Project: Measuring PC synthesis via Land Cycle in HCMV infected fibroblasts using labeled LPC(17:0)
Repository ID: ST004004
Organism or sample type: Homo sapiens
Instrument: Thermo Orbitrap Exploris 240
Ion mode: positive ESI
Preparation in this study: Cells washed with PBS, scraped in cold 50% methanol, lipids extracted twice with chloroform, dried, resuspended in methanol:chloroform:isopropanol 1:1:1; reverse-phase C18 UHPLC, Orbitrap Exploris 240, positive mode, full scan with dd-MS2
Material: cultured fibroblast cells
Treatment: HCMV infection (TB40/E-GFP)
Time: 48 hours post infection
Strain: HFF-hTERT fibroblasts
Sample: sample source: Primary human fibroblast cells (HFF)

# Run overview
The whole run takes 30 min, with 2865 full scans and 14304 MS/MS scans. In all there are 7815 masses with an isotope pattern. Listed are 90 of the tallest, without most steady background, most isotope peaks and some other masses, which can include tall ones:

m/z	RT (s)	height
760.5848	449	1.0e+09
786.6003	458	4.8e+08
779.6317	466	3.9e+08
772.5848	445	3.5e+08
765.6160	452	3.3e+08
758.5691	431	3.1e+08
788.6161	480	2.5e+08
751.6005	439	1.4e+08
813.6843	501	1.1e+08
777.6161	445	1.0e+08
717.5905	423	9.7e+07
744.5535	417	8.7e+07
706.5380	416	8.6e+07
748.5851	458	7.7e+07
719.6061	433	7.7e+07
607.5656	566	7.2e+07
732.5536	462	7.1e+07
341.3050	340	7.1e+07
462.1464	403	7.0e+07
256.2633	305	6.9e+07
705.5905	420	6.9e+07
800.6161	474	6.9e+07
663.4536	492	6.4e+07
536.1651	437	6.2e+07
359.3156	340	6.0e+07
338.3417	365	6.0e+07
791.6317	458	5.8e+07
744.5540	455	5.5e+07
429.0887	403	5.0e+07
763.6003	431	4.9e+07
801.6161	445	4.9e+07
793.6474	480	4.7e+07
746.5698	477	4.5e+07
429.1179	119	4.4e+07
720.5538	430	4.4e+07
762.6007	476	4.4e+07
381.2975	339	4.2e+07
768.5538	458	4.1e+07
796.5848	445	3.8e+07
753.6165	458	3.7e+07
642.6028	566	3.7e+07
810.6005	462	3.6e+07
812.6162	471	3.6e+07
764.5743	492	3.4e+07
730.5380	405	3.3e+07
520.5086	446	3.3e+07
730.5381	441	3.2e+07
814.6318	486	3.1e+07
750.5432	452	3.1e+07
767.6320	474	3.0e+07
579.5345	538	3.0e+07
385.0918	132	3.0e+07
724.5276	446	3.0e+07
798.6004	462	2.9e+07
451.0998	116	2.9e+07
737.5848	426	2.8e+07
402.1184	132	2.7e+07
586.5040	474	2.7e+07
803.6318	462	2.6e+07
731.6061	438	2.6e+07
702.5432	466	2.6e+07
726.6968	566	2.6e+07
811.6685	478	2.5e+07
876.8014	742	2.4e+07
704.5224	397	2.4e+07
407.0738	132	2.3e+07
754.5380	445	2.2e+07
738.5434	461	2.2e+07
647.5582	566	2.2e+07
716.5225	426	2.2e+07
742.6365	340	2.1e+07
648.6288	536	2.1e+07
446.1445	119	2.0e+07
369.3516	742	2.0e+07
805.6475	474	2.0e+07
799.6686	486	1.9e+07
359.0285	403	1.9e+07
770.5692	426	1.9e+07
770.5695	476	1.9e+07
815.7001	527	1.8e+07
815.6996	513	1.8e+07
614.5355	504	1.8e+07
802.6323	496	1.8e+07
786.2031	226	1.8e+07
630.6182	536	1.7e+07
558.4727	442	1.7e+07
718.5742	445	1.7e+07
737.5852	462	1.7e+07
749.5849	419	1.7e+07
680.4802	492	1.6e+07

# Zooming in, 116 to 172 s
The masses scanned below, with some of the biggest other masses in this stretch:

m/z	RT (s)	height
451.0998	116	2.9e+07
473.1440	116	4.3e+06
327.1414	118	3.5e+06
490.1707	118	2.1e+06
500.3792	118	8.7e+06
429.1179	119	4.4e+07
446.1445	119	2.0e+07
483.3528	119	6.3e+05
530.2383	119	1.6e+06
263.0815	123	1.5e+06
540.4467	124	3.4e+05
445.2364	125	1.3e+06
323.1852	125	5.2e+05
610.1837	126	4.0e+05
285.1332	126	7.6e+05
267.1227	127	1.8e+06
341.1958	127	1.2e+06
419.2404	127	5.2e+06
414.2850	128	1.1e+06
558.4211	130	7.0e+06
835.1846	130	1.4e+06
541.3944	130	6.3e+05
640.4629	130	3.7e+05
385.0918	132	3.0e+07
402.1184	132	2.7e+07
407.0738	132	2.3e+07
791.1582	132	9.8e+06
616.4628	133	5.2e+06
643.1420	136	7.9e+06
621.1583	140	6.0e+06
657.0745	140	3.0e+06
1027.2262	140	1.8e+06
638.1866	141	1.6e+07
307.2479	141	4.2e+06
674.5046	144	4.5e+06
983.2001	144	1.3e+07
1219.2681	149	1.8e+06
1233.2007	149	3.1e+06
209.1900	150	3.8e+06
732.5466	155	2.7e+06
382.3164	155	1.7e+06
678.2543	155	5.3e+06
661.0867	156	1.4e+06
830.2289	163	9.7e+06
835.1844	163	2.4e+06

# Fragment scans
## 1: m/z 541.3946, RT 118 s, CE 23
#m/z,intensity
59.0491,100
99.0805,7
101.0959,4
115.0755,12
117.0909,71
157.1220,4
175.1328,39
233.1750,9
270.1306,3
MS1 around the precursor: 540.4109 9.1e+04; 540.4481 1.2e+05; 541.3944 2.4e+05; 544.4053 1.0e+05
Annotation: Level 2: PPG (9) | C27H56O10 | [M+H]+ | CC(O)COC(C)COC(C)COC(C)COC(C)COC(C)COC(C)COC(C)COC(C)CO. Class: Organic oxygen compounds / Organooxygen compounds.
Annotated peaks: 59.0491 C3H7O+; 99.0805 C6H11O+; 101.0959 C6H13O+; 115.0755 C6H11O2+; 117.0909 C6H13O2+; 175.1328 C9H19O3+; 233.1750 C12H25O4+

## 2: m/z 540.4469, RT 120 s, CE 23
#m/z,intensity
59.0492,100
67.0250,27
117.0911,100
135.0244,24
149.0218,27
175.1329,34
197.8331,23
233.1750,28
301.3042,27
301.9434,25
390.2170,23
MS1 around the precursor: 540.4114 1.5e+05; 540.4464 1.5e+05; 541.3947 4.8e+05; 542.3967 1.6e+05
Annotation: Ion formula probably C28H62NO8+. The call may need more than this one scan. The spectrum may be mixed.
Annotated peaks: 59.0492 C3H7O+; 117.0911 C6H13O2+; 175.1329 C9H19O3+; 233.1750 C12H25O4+

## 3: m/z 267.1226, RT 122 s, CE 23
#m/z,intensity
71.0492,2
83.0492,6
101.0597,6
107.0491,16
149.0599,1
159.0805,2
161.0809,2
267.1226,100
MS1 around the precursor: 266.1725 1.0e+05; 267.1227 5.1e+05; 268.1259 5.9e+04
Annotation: The ion is C14H19O5+.
Annotated peaks: 71.0492 C4H7O+; 83.0492 C5H7O+; 101.0597 C5H9O2+; 107.0491 C7H7O+; 149.0599 C9H9O2+; 159.0805 C11H11O+; 161.0809 C7H13O4+; 267.1226 C14H19O5+ (precursor)

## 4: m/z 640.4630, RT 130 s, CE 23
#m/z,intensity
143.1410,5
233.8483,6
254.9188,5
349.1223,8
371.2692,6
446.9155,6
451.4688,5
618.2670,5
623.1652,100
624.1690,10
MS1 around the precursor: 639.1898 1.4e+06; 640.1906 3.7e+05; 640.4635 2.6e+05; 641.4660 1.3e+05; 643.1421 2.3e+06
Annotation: Ion formula probably C32H66NO11+. This ion alone may not settle the call. Some main peaks are unassigned, so the spectrum may be mixed. The spectrum may be mixed.

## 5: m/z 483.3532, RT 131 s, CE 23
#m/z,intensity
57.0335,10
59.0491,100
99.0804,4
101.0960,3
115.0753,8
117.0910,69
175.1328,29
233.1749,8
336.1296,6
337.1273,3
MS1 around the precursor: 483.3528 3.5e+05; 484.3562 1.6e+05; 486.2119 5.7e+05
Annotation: [M+H]+, C24H50O9, CC(O)COC(C)COC(C)COC(C)COC(C)COC(C)COC(C)COC(C)CO, PPG (8) [level 2] Regioisomers cannot be ruled out by MS2.
Annotated peaks: 57.0335 C3H5O+; 59.0491 C3H7O+; 99.0804 C6H11O+; 101.0960 C6H13O+; 115.0753 C6H11O2+; 117.0910 C6H13O2+; 175.1328 C9H19O3+; 233.1749 C12H25O4+

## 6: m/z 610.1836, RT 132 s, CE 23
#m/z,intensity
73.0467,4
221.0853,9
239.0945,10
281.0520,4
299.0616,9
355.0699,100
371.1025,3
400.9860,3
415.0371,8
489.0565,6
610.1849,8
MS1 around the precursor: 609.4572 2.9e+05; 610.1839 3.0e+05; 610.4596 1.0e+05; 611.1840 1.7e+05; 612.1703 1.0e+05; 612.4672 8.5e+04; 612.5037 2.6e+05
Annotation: Reads as siloxane background ion.

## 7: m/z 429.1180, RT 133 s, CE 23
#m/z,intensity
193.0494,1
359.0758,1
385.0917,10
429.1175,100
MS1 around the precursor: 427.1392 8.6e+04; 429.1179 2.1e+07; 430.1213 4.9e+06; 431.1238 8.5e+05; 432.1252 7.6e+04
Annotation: Ion formula probably C22H21O9+.
Annotated peaks: 193.0494 C10H9O4+; 359.0758 C18H15O8+ (C4H6O lost); 385.0917 C20H17O8+ (C2H4O lost); 429.1175 C22H21O9+ (precursor)

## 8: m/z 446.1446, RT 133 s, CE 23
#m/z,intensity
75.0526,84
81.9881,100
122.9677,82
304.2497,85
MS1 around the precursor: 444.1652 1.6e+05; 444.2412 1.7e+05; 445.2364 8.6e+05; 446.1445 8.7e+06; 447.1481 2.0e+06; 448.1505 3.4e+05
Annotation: Ion formula probably C22H24NO9+. This ion alone may not settle the call.

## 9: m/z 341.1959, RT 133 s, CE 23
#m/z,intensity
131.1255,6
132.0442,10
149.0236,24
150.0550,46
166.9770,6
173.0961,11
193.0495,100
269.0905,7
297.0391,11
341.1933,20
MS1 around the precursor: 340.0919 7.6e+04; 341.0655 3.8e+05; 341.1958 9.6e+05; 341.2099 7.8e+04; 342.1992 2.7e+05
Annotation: Ion formula probably C18H29O6+. This ion alone may not settle the call.

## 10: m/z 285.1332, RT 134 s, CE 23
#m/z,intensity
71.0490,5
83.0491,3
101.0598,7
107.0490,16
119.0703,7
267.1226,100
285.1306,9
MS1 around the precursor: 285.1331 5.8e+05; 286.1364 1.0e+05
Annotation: Likely formula C14H20O6 ([M+H]+, ion C14H21O6+). Class: Fatty Acyls.
Ranked candidates for C14H20O6 [M+H]+: O=C(CCc1ccc(O)cc1)OCC(CO)(CO)CO (in silico): 0.21; other: 0.79
Annotated peaks: 71.0490 C4H7O+; 101.0598 C5H9O2+; 107.0490 C7H7O+; 119.0703 C5H11O3+; 267.1226 C14H19O5+ (H2O lost); 285.1306 C14H21O6+ (precursor)

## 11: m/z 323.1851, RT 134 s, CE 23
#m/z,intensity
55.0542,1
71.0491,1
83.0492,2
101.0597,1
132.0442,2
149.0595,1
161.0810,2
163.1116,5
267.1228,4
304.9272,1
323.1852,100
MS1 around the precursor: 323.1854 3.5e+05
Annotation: Ion formula probably C18H27O5+.
Ranked candidates for C18H26O5 [M+H]+: CC(C)(C)c1cc(CCC(=O)OCC2(CO)COC2)ccc1O (in silico): 0.14; other: 0.86
Annotated peaks: 55.0542 C4H7+; 71.0491 C4H7O+; 83.0492 C5H7O+; 101.0597 C5H9O2+; 149.0595 C9H9O2+; 161.0810 C7H13O4+; 163.1116 C11H15O+; 267.1228 C14H19O5+ (C4H8 lost); 323.1852 C18H27O5+ (precursor)

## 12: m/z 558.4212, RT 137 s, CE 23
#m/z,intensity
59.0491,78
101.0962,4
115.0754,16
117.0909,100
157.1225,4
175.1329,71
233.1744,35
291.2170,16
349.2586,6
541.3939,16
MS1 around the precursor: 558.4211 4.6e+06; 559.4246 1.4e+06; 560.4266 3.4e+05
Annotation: This mass peaks at the same time as that of scan 1, and the two masses fit one molecule, C27H56O10, as [M+H]+ there and [M+NH4]+ here. Likely PPG (9), CC(O)COC(C)COC(C)COC(C)COC(C)COC(C)COC(C)COC(C)COC(C)CO (C27H56O10, [M+NH4]+). Class: Organooxygen compounds.
Ranked candidates for C27H56O10 [M+NH4]+: PPG (9), CC(O)COC(C)COC(C)COC(C)COC(C)COC(C)COC(C)COC(C)COC(C)CO: 0.87; other: 0.13
Annotated peaks: 59.0491 C3H7O+; 101.0962 C6H13O+; 115.0754 C6H11O2+; 117.0909 C6H13O2+; 175.1329 C9H19O3+; 233.1744 C12H25O4+; 291.2170 C15H31O5+; 541.3939 C27H57O10+ (NH3 lost)

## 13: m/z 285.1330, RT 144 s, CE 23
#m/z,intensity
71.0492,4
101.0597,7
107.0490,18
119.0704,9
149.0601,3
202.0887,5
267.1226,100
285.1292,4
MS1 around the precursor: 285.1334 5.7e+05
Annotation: The ion is C14H21O6+. Class: Fatty Acyls.
Annotated peaks: 71.0492 C4H7O+; 101.0597 C5H9O2+; 107.0490 C7H7O+; 119.0704 C5H11O3+; 267.1226 C14H19O5+ (H2O lost)

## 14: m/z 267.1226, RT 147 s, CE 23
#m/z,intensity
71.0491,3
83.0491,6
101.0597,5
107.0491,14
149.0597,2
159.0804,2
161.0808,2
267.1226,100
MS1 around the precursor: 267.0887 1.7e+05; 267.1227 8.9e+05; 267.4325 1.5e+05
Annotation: This mass peaks at the same time as that of scan 10, and the two masses fit one molecule, C14H20O6, as [M+H]+ there and [M+H-H2O]+ here. So this ion is probably C14H19O5+.
Annotated peaks: 71.0491 C4H7O+; 83.0491 C5H7O+; 101.0597 C5H9O2+; 107.0491 C7H7O+; 149.0597 C9H9O2+; 159.0804 C11H11O+; 161.0808 C7H13O4+; 267.1226 C14H19O5+ (precursor)

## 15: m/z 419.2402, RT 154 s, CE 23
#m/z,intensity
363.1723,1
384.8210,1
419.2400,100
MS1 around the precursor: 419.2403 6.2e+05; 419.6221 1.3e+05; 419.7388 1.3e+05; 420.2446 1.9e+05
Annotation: Ion formula probably C22H36NaO6+. This ion alone may not settle the call.

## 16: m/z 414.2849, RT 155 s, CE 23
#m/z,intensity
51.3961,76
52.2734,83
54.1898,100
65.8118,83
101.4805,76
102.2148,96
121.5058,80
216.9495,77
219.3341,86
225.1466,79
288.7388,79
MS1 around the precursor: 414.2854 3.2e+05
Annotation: Ion formula probably C22H40NO6+. This ion alone may not settle the call. Some main peaks are unassigned, so the spectrum may be mixed.

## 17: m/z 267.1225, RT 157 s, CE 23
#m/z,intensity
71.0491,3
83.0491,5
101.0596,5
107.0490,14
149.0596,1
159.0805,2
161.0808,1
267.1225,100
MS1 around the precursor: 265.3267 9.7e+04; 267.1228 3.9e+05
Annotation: This mass peaks at the same time as that of scan 10, and the two masses fit one molecule, C14H20O6, as [M+H]+ there and [M+H-H2O]+ here. So this ion is probably C14H19O5+.
Annotated peaks: 71.0491 C4H7O+; 83.0491 C5H7O+; 101.0596 C5H9O2+; 107.0490 C7H7O+; 149.0596 C9H9O2+; 159.0805 C11H11O+; 161.0808 C7H13O4+; 267.1225 C14H19O5+ (precursor)

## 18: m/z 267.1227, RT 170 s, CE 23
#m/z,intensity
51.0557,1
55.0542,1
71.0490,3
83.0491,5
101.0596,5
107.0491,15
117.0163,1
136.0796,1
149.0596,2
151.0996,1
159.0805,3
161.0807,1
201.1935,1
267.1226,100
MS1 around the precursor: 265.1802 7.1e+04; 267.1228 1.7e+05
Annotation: This mass peaks at the same time as that of scan 10, and the two masses fit one molecule, C14H20O6, as [M+H]+ there and [M+H-H2O]+ here. That would make the ion C14H19O5+.
Annotated peaks: 55.0542 C4H7+; 71.0490 C4H7O+; 83.0491 C5H7O+; 101.0596 C5H9O2+; 107.0491 C7H7O+; 149.0596 C9H9O2+; 159.0805 C11H11O+; 161.0807 C7H13O4+; 267.1226 C14H19O5+ (precursor)

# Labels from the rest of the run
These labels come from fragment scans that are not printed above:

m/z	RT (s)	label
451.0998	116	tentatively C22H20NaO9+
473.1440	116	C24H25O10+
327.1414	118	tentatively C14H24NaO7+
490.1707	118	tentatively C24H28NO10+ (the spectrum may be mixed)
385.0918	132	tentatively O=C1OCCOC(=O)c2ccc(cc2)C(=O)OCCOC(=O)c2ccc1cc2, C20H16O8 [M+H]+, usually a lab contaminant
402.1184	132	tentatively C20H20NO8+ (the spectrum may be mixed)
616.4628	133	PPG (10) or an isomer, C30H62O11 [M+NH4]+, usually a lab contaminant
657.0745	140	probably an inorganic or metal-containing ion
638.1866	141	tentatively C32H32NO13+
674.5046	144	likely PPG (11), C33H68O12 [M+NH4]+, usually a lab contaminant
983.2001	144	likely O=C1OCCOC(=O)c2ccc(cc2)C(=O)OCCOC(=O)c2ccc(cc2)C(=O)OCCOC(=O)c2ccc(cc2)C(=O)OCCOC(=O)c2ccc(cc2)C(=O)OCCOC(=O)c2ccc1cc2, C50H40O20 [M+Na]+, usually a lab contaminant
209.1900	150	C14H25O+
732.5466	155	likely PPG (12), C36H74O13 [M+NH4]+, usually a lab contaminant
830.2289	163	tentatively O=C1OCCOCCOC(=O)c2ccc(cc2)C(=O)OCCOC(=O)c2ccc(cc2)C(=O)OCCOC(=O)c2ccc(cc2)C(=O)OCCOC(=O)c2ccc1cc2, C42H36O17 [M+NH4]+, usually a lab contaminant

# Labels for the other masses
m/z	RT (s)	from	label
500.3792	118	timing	probably [M+NH4]+ of the molecule that gives 483.3528 (putatively PPG (8)), usually a lab contaminant
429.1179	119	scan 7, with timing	probably [M+H]+ of the molecule that gives 451.0998 (tentatively C22H20O9)
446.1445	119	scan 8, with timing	probably [M+NH4]+ of the molecule that gives 451.0998 (tentatively C22H20O9)
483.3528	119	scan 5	putatively PPG (8), C24H50O9 [M+H]+, usually a lab contaminant
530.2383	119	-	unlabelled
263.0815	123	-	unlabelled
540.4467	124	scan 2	tentatively C28H62NO8+ (the spectrum may be mixed)
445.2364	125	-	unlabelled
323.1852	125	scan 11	tentatively C18H27O5+
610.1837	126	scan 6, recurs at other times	probably a siloxane background ion (perhaps background, or a peak's tail)
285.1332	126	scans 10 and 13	probably C14H20O6 [M+H]+
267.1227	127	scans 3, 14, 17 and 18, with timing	probably [M+H-H2O]+ of the molecule that gives 285.1332 (C14H20O6)
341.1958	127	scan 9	tentatively C18H29O6+
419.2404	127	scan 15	tentatively C22H36NaO6+
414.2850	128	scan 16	tentatively C22H40NO6+ (the spectrum may be mixed)
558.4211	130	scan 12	likely PPG (9), C27H56O10 [M+NH4]+, usually a lab contaminant
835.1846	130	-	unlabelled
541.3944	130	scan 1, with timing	probably [M+H]+ of the molecule that gives 558.4211 (likely PPG (9)), usually a lab contaminant
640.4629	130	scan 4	tentatively C32H66NO11+ (the spectrum may be mixed)
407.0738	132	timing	probably [M+Na]+ of the molecule that gives 385.0918 (C20H16O8), usually a lab contaminant
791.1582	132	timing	probably [2M+Na]+ of the molecule that gives 385.0918 (C20H16O8), usually a lab contaminant
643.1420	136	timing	probably [M+Na]+ of the molecule that gives 638.1866 (tentatively C32H28O13)
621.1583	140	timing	probably [M+H]+ of the molecule that gives 638.1866 (tentatively C32H28O13)
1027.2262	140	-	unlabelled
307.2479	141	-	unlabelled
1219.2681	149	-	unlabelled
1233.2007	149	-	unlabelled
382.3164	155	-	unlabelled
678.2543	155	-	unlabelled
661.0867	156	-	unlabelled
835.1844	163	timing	probably [M+Na]+ of the molecule that gives 830.2289 (C42H36O17), usually a lab contaminant

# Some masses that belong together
- At 116 s, 3 masses probably come from one molecule, C22H20O9: 451.0998 [M+Na]+, 429.1179 [M+H]+ and 446.1445 [M+NH4]+.
- At 119 s, 2 masses probably come from one molecule, putatively PPG (8) (C24H50O9), usually a lab contaminant: 483.3528 [M+H]+ and 500.3792 [M+NH4]+.
- At 126 s, 2 masses probably come from one molecule, C14H20O6: 285.1332 [M+H]+ and 267.1227 [M+H-H2O]+.
- At 130 s, 2 masses probably come from one molecule, likely PPG (9) (C27H56O10), usually a lab contaminant: 558.4211 [M+NH4]+ and 541.3944 [M+H]+.
- At 132 s, 3 masses probably come from one molecule, tentatively O=C1OCCOC(=O)c2ccc(cc2)C(=O)OCCOC(=O)c2ccc1cc2 (C20H16O8), usually a lab contaminant: 385.0918 [M+H]+, 407.0738 [M+Na]+ and 791.1582 [2M+Na]+.
- At 141 s, 3 masses probably come from one molecule, C32H28O13: 638.1866 [M+NH4]+, 621.1583 [M+H]+ and 643.1420 [M+Na]+.
- At 163 s, 2 masses probably come from one molecule, tentatively O=C1OCCOCCOC(=O)c2ccc(cc2)C(=O)OCCOC(=O)c2ccc(cc2)C(=O)OCCOC(=O)c2ccc(cc2)C(=O)OCCOC(=O)c2ccc1cc2 (C42H36O17), usually a lab contaminant: 830.2289 [M+NH4]+ and 835.1844 [M+Na]+.